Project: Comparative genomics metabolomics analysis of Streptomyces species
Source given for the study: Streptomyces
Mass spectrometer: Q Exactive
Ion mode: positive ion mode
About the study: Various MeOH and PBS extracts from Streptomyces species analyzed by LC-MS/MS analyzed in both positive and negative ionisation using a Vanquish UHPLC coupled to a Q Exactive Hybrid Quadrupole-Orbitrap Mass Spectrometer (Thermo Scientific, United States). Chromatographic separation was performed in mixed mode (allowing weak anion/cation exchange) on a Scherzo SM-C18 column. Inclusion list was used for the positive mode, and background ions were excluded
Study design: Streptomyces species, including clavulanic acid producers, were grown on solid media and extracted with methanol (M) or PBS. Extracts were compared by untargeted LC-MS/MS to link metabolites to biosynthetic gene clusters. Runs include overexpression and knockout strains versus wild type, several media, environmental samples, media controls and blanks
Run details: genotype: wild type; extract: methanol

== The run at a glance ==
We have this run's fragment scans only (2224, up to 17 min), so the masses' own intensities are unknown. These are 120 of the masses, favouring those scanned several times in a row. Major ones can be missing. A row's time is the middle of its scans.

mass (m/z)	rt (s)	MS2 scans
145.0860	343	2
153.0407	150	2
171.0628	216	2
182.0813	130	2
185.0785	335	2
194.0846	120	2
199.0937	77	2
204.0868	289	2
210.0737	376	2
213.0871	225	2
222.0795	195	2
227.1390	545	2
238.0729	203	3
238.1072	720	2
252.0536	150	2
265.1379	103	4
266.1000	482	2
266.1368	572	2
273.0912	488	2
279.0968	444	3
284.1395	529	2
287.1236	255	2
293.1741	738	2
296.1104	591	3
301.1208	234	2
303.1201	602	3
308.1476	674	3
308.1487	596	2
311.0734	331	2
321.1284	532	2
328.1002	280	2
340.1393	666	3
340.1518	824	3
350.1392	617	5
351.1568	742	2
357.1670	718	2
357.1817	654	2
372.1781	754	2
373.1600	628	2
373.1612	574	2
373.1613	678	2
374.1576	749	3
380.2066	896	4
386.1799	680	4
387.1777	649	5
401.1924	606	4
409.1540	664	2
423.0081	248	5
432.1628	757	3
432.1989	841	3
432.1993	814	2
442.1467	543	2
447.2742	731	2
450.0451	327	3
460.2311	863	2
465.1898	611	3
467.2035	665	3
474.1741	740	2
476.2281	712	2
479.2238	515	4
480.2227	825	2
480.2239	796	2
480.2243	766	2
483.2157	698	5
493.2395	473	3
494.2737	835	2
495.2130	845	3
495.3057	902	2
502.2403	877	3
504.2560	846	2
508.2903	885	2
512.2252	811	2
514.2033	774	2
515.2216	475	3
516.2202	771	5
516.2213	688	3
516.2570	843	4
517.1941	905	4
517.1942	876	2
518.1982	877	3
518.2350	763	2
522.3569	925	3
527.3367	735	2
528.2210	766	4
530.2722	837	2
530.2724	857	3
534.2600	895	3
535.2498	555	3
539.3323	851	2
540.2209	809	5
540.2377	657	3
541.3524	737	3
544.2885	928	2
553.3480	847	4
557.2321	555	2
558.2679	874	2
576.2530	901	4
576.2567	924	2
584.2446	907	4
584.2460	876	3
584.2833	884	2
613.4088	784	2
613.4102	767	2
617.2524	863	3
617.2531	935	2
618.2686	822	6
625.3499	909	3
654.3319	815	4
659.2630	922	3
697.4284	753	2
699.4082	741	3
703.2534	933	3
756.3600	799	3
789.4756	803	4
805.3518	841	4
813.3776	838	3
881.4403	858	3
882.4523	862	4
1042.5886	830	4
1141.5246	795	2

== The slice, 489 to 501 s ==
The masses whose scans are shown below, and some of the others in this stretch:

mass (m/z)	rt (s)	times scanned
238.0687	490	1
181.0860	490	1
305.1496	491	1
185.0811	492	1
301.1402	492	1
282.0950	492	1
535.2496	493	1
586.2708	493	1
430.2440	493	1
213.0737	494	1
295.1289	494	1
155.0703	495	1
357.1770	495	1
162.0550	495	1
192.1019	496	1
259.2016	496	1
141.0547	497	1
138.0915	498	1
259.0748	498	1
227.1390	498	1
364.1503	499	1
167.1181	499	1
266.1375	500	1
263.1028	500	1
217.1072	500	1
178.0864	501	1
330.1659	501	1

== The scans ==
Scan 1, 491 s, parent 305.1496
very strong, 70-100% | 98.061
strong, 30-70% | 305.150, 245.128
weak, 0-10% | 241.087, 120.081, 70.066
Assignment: Ion formula C16H21N2O4+; adduct and structure open. Confidence 1.00.
Chance of each structure: CNC(CCC(=O)O)C(=O)NC(Cc1ccccc1)C(=O)OC as [M+H-H2O]+, p=0.09; COC(=O)C(Cc1ccccc1)NC(=O)C1CCCN1C=O as [M+H]+, p=0.09; COC(=O)C(Cc1ccccc1)NC(=O)C1CCC(=O)N1C as [M+H]+ (in silico), p=0.06; none of these, p=0.76
Peaks: 70.066 C4H8N+; 98.061 C5H8NO+; 120.081 C8H10N+; 241.087 C15H13O3+; 245.128 C14H17N2O2+ (C2H4O2 lost); 305.150 precursor

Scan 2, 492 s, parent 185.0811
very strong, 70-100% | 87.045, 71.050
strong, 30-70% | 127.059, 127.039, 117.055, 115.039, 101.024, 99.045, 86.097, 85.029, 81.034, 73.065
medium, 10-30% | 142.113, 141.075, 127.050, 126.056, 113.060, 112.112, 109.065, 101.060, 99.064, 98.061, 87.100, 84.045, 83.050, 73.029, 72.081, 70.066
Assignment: Fragments with one fitting formula: 127.050 C5H7N2O2+, 127.039 C6H7O3+, 126.056 C6H8NO2+, 117.055 C5H9O3+, 115.039 C5H7O3+, 113.060 C6H9O2+, 109.065 C7H9O+, 101.060 C5H9O2+, 101.024 C4H5O3+, 99.045 C5H7O2+, 87.045 C4H7O2+, 85.029 C4H5O2+, 83.050 C5H7O+, 81.034 C5H5O+, 73.065 C4H9O+, 73.029 C3H5O2+, 71.050 C4H7O+. No formula scored well. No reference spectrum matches.

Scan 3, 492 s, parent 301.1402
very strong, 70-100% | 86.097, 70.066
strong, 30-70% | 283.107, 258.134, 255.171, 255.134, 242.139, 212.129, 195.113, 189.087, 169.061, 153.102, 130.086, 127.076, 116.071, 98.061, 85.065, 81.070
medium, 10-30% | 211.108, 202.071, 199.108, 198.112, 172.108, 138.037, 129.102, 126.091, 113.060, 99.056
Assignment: Likely formula C13H20N2O6 ([M+H]+, ion C13H21N2O6+). A better scan would help confirm this. Confidence 0.74.
Peaks: 70.066 C4H8N+; 81.070 C6H9+; 85.065 C5H9O+; 86.097 C5H12N+; 98.061 C5H8NO+; 99.056 C4H7N2O+; 113.060 C6H9O2+; 116.071 C5H10NO2+; 126.091 C7H12NO+; 127.076 C7H11O2+; 129.102 C6H13N2O+; 130.086 C6H12NO2+; 153.102 C8H13N2O+; 169.061 C7H9N2O3+; 189.087 C7H13N2O4+; 195.113 C10H15N2O2+; 198.112 C10H16NO3+; 199.108 C9H15N2O3+; 202.071 C8H12NO5+ (C5H9NO lost); 211.108 C10H15N2O3+ (C3H6O3 lost); 212.129 C11H18NO3+ (C2H3NO3 lost); 242.139 C12H20NO4+ (CHNO2 lost); 255.134 C12H19N2O4+ (CH2O2 lost); 258.134 C12H20NO5+ (HNCO lost)

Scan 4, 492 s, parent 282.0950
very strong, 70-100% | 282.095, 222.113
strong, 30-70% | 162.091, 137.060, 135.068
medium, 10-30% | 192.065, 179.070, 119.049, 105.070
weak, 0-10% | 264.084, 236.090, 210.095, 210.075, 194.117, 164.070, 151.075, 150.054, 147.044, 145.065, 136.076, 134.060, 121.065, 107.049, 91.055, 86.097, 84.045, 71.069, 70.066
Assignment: Fragments with one fitting formula: 136.076 C8H10NO+, 121.065 C8H9O+, 105.070 C8H9+, 86.097 C5H12N+, 84.045 C4H6NO+, 70.066 C4H8N+. No formula scored well. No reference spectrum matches.

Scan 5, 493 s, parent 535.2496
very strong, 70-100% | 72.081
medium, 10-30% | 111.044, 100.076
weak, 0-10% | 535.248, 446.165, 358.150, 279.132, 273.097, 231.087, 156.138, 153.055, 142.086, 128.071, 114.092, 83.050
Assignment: Candidate ion formulas, none certain: C23H39N2O12+, score 0.75. If C23H39N2O12+: assigned ions: 358.150 C16H24NO8+, 156.138 C9H18NO+, 153.055 C8H9O3+, 128.071 C6H10NO2+, 114.092 C6H12NO+, 111.044 C6H7O2+, 100.076 C5H10NO+, 83.050 C5H7O+, 72.081 C4H10N+. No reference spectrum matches.

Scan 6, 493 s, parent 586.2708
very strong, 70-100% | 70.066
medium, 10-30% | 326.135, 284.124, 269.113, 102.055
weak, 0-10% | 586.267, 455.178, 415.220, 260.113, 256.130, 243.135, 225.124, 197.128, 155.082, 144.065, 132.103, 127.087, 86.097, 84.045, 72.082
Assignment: Likely formula C25H39N5O11 ([M+H]+, ion C25H40N5O11+). Confidence 0.97. Likely class: Carboxylic acids and derivatives.
Peaks: 70.066 C4H8N+; 84.045 C4H6NO+; 86.097 C5H12N+; 102.055 C4H8NO2+; 127.087 C6H11N2O+; 155.082 C7H11N2O2+; 197.128 C10H17N2O2+; 243.135 C11H19N2O4+; 269.113 C12H17N2O5+; 284.124 C12H18N3O5+; 326.135 C14H20N3O6+; 455.178 C19H27N4O9+; 586.267 precursor

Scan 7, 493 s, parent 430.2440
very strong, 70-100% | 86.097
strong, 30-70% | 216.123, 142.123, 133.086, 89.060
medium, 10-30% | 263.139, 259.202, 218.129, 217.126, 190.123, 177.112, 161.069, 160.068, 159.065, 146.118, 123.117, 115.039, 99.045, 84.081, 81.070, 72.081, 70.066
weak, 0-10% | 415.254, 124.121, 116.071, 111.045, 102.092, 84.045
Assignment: Best ion formula, uncertain: C21H36NO8+. A better scan would help confirm this. Confidence 0.81.
Peaks: 70.066 C4H8N+; 72.081 C4H10N+; 81.070 C6H9+; 84.045 C4H6NO+; 84.081 C5H10N+; 86.097 C5H12N+; 89.060 C4H9O2+; 99.045 C5H7O2+; 102.092 C5H12NO+; 111.045 C6H7O2+; 115.039 C5H7O3+; 116.071 C5H10NO2+; 123.117 C9H15+; 133.086 C6H13O3+; 142.123 C8H16NO+; 146.118 C7H16NO2+; 159.065 C7H11O4+; 177.112 C8H17O4+; 190.123 C12H16NO+; 216.123 C10H18NO4+

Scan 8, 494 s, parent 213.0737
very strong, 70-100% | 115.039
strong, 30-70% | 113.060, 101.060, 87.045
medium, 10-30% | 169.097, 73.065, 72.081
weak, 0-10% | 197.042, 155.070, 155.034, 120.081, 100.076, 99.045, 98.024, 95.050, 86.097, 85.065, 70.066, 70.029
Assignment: Best ion formula, uncertain: C8H14NaO5+. This spectrum alone may not be enough to confirm it. Confidence 0.57.
Peaks: 73.065 C4H9O+; 85.065 C5H9O+; 87.045 C4H7O2+; 95.050 C6H7O+; 101.060 C5H9O2+; 113.060 C6H9O2+; 115.039 C5H7O3+ (C3H7NaO2 lost); 197.042 C7H10NaO5+ (CH4 lost)

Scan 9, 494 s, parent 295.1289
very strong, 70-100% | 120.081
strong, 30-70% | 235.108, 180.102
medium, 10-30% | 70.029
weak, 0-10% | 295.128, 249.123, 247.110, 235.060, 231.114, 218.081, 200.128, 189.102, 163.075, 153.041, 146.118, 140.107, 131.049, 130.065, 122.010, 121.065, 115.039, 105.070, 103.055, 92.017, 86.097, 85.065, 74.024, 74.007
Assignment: [M+H]+ of C14H18N2O5. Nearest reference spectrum Aspartame, COC(=O)C(Cc1ccccc1)NC(=O)C(N)CC(=O)O; the fit is partial, so an isomer is as likely. The spectrum does not separate it from 3-amino-4-((1-methoxy-1-oxo-3-phenylpropan-2-yl)amino)-2-oxobutanoic acid (COC(=O)C(Cc1ccccc1)NCC(N)C(=O)C(=O)O).
Peaks: 70.029 C3H4NO+; 103.055 C8H7+; 120.081 C8H10N+; 121.065 C8H9O+; 130.065 C9H8N+; 131.049 C9H7O+; 163.075 C10H11O2+; 180.102 C10H14NO2+; 189.102 C11H13N2O+; 218.081 C12H12NO3+ (C2H7NO2 lost); 235.108 C12H15N2O3+ (C2H4O2 lost); 295.128 precursor

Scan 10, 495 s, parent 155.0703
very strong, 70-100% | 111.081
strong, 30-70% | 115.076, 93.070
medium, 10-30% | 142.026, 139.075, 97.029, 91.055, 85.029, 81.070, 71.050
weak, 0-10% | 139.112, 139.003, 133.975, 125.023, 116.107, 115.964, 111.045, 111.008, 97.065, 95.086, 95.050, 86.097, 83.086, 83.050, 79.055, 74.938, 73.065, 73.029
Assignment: Ion formula C8H11O3+; adduct and structure open. Confidence 1.00.
Peaks: 71.050 C4H7O+ (C4H4O2 lost); 73.029 C3H5O2+ (C5H6O lost); 79.055 C6H7+ (C2H4O3 lost); 81.070 C6H9+ (C2H2O3 lost); 83.050 C5H7O+ (C3H4O2 lost); 83.086 C6H11+ (C2O3 lost); 85.029 C4H5O2+ (C4H6O lost); 91.055 C7H7+ (CH2O2 + H2O lost); 93.070 C7H9+ (CH2O3 lost); 95.050 C6H7O+ (C2H4O2 lost); 97.029 C5H5O2+ (C3H6O lost); 97.065 C6H9O+ (C2H2O2 lost); 111.081 C7H11O+ (CO2 lost); 125.023 C6H5O3+ (C2H6 lost)

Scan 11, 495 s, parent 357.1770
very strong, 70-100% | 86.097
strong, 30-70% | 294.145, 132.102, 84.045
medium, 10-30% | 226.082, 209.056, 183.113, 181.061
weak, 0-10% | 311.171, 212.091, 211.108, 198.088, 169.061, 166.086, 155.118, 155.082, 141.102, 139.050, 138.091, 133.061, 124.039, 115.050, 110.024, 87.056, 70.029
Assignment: Likely formula C15H24N4O6 ([M+H]+, ion C15H25N4O6+). Confidence 0.99.
Peaks: 84.045 C4H6NO+; 86.097 C5H12N+; 87.056 C3H7N2O+; 132.102 C6H14NO2+; 133.061 C4H9N2O3+; 139.050 C6H7N2O2+; 155.118 C8H15N2O+; 166.086 C9H12NO2+; 181.061 C8H9N2O3+; 183.113 C9H15N2O2+; 209.056 C9H9N2O4+; 226.082 C9H12N3O4+; 294.145 C14H20N3O4+ (CH5NO2 lost)

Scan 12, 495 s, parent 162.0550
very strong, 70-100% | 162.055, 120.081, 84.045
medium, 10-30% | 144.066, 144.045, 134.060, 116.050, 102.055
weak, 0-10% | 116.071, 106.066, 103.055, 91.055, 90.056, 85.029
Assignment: Ion formula C9H8NO2+; adduct and structure open.

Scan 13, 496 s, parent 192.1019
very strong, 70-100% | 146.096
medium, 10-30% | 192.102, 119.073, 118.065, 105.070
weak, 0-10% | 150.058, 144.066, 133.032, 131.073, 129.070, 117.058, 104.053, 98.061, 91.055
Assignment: Ion formula C11H14NO2+; adduct and structure open. Confidence 1.00.
Peaks: 91.055 C7H7+; 98.061 C5H8NO+ (C6H6O lost); 105.070 C8H9+ (C3H5NO2 lost); 118.065 C8H8N+ (C3H6O2 lost); 119.073 C8H9N+•; 129.070 C10H9+ (CH5NO2 lost); 146.096 C10H12N+ (CH2O2 lost); 192.102 precursor

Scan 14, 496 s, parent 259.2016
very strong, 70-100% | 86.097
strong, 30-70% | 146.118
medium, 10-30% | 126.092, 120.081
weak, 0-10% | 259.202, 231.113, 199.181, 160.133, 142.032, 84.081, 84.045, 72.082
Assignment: Ion formula C13H27N2O3+; adduct and structure open. Confidence 1.00. Likely class: Carboxylic acids and derivatives.
Peaks: 72.082 C4H10N+; 84.081 C5H10N+; 86.097 C5H12N+; 120.081 C8H10N+; 126.092 C7H12NO+; 146.118 C7H16NO2+; 160.133 C8H18NO2+ (C5H9NO lost); 259.202 precursor

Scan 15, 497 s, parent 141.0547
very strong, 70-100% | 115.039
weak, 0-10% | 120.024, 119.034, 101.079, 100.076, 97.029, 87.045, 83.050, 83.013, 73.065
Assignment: Likely formula C7H8O3 ([M+H]+, ion C7H9O3+). Confidence 0.72.
Peaks: 83.013 C4H3O2+ (C3H6O lost); 97.029 C5H5O2+ (C2H4O lost); 115.039 C5H7O3+ (C2H2 lost)

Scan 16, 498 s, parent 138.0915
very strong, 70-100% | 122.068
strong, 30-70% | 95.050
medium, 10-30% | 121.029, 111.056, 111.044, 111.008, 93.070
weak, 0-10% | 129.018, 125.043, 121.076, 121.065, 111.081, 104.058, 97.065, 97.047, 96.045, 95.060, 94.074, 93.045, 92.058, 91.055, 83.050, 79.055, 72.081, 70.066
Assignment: Ion formula C8H12NO+; adduct and structure open. Some main peaks are unassigned, so the spectrum may be mixed.

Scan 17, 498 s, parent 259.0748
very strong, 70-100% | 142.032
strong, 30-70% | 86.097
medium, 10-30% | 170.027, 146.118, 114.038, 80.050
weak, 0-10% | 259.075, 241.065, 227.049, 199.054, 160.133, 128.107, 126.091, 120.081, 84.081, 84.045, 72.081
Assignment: Likely formula C10H14N2O4S ([M+H]+, ion C10H15N2O4S+). Confidence 0.93. Likely class: Carboxylic acids and derivatives.
Peaks: 80.050 C5H6N+; 86.097 C5H12N+; 114.038 C5H8NS+; 120.081 C8H10N+; 126.091 C7H12NO+; 142.032 C6H8NOS+; 170.027 C7H8NO2S+ (C3H7NO2 lost); 199.054 C8H11N2O2S+ (C2H4O2 lost); 259.075 precursor

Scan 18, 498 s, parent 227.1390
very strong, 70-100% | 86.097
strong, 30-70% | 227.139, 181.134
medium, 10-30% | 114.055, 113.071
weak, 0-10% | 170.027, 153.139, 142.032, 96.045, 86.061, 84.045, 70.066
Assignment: Likely formula C11H18N2O3 ([M+H]+, ion C11H19N2O3+). Confidence 0.91.
Chance of each structure for C11H18N2O3 [M+H]+: CC(C)CC1NC(=O)C2C(O)CCN2C1=O, p=0.03; CCC(C)C1NC(=O)C2C(O)CCN2C1=O, p=0.03; CC(C)CC1N=C(O)C2CCC(O)N2C1=O, p=0.03; Staphyloamide A, CCC(C)C1NC(=O)C2(O)CCCN2C1=O, p=0.03; none of these, p=0.88
Peaks: 70.066 C4H8N+; 86.061 C4H8NO+; 86.097 C5H12N+; 96.045 C5H6NO+; 113.071 C5H9N2O+; 114.055 C5H8NO2+; 153.139 C9H17N2+ (C2H2O3 lost); 181.134 C10H17N2O+ (CH2O2 lost); 227.139 precursor

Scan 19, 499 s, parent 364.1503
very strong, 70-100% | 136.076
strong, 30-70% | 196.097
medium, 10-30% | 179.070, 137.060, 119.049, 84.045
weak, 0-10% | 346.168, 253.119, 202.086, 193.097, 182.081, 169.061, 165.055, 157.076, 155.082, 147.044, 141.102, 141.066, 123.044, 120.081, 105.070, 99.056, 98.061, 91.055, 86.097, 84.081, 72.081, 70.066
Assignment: Likely formula C17H21N3O6 ([M+H]+, ion C17H22N3O6+). Confidence 0.83.
Peaks: 72.081 C4H10N+; 84.045 C4H6NO+; 86.097 C5H12N+; 91.055 C7H7+; 98.061 C5H8NO+; 119.049 C8H7O+; 120.081 C8H10N+; 136.076 C8H10NO+; 137.060 C8H9O2+; 147.044 C9H7O2+; 157.076 C10H9N2+; 165.055 C9H9O3+; 169.061 C7H9N2O3+; 179.070 C10H11O3+; 182.081 C9H12NO3+; 196.097 C10H14NO3+

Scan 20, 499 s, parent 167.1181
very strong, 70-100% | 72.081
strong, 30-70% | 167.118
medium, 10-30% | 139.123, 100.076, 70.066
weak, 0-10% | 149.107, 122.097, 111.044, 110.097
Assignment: Ion formula C9H15N2O+; adduct and structure open. Confidence 1.00.
Peaks: 70.066 C4H8N+ (C5H7NO lost); 72.081 C4H10N+ (C5H5NO lost); 100.076 C5H10NO+ (C4H5N lost); 110.097 C7H12N+ (C2H3NO lost); 122.097 C8H12N+ (CH3NO lost); 139.123 C8H15N2+ (CO lost); 149.107 C9H13N2+ (H2O lost); 167.118 precursor

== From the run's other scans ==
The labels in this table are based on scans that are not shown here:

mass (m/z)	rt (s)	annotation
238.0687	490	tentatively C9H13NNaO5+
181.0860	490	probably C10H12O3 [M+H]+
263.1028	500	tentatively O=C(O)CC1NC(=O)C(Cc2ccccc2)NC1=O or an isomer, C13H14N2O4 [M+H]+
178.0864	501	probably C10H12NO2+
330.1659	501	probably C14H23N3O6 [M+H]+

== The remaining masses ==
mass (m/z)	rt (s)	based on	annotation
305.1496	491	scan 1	C16H21N2O4+
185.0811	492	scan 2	unknown
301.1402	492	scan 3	probably C13H20N2O6 [M+H]+
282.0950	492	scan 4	unknown
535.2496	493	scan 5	unknown
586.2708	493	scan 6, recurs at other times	probably C25H39N5O11 [M+H]+ (perhaps background, or a peak's tail)
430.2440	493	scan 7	tentatively C21H36NO8+
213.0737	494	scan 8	tentatively C8H14NaO5+
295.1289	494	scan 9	tentatively Aspartame or an isomer, C14H18N2O5 [M+H]+
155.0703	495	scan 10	C8H11O3+
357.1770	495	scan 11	probably C15H24N4O6 [M+H]+
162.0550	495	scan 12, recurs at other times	probably C9H8NO2+ (perhaps background, or a peak's tail)
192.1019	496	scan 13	C11H14NO2+
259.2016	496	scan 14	C13H27N2O3+
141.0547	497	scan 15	probably C7H8O3 [M+H]+
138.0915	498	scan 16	probably C8H12NO+ (the spectrum may be mixed)
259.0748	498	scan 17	probably C10H14N2O4S [M+H]+
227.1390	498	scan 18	probably C11H18N2O3 [M+H]+
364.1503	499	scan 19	probably C17H21N3O6 [M+H]+
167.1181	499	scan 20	C9H15N2O+
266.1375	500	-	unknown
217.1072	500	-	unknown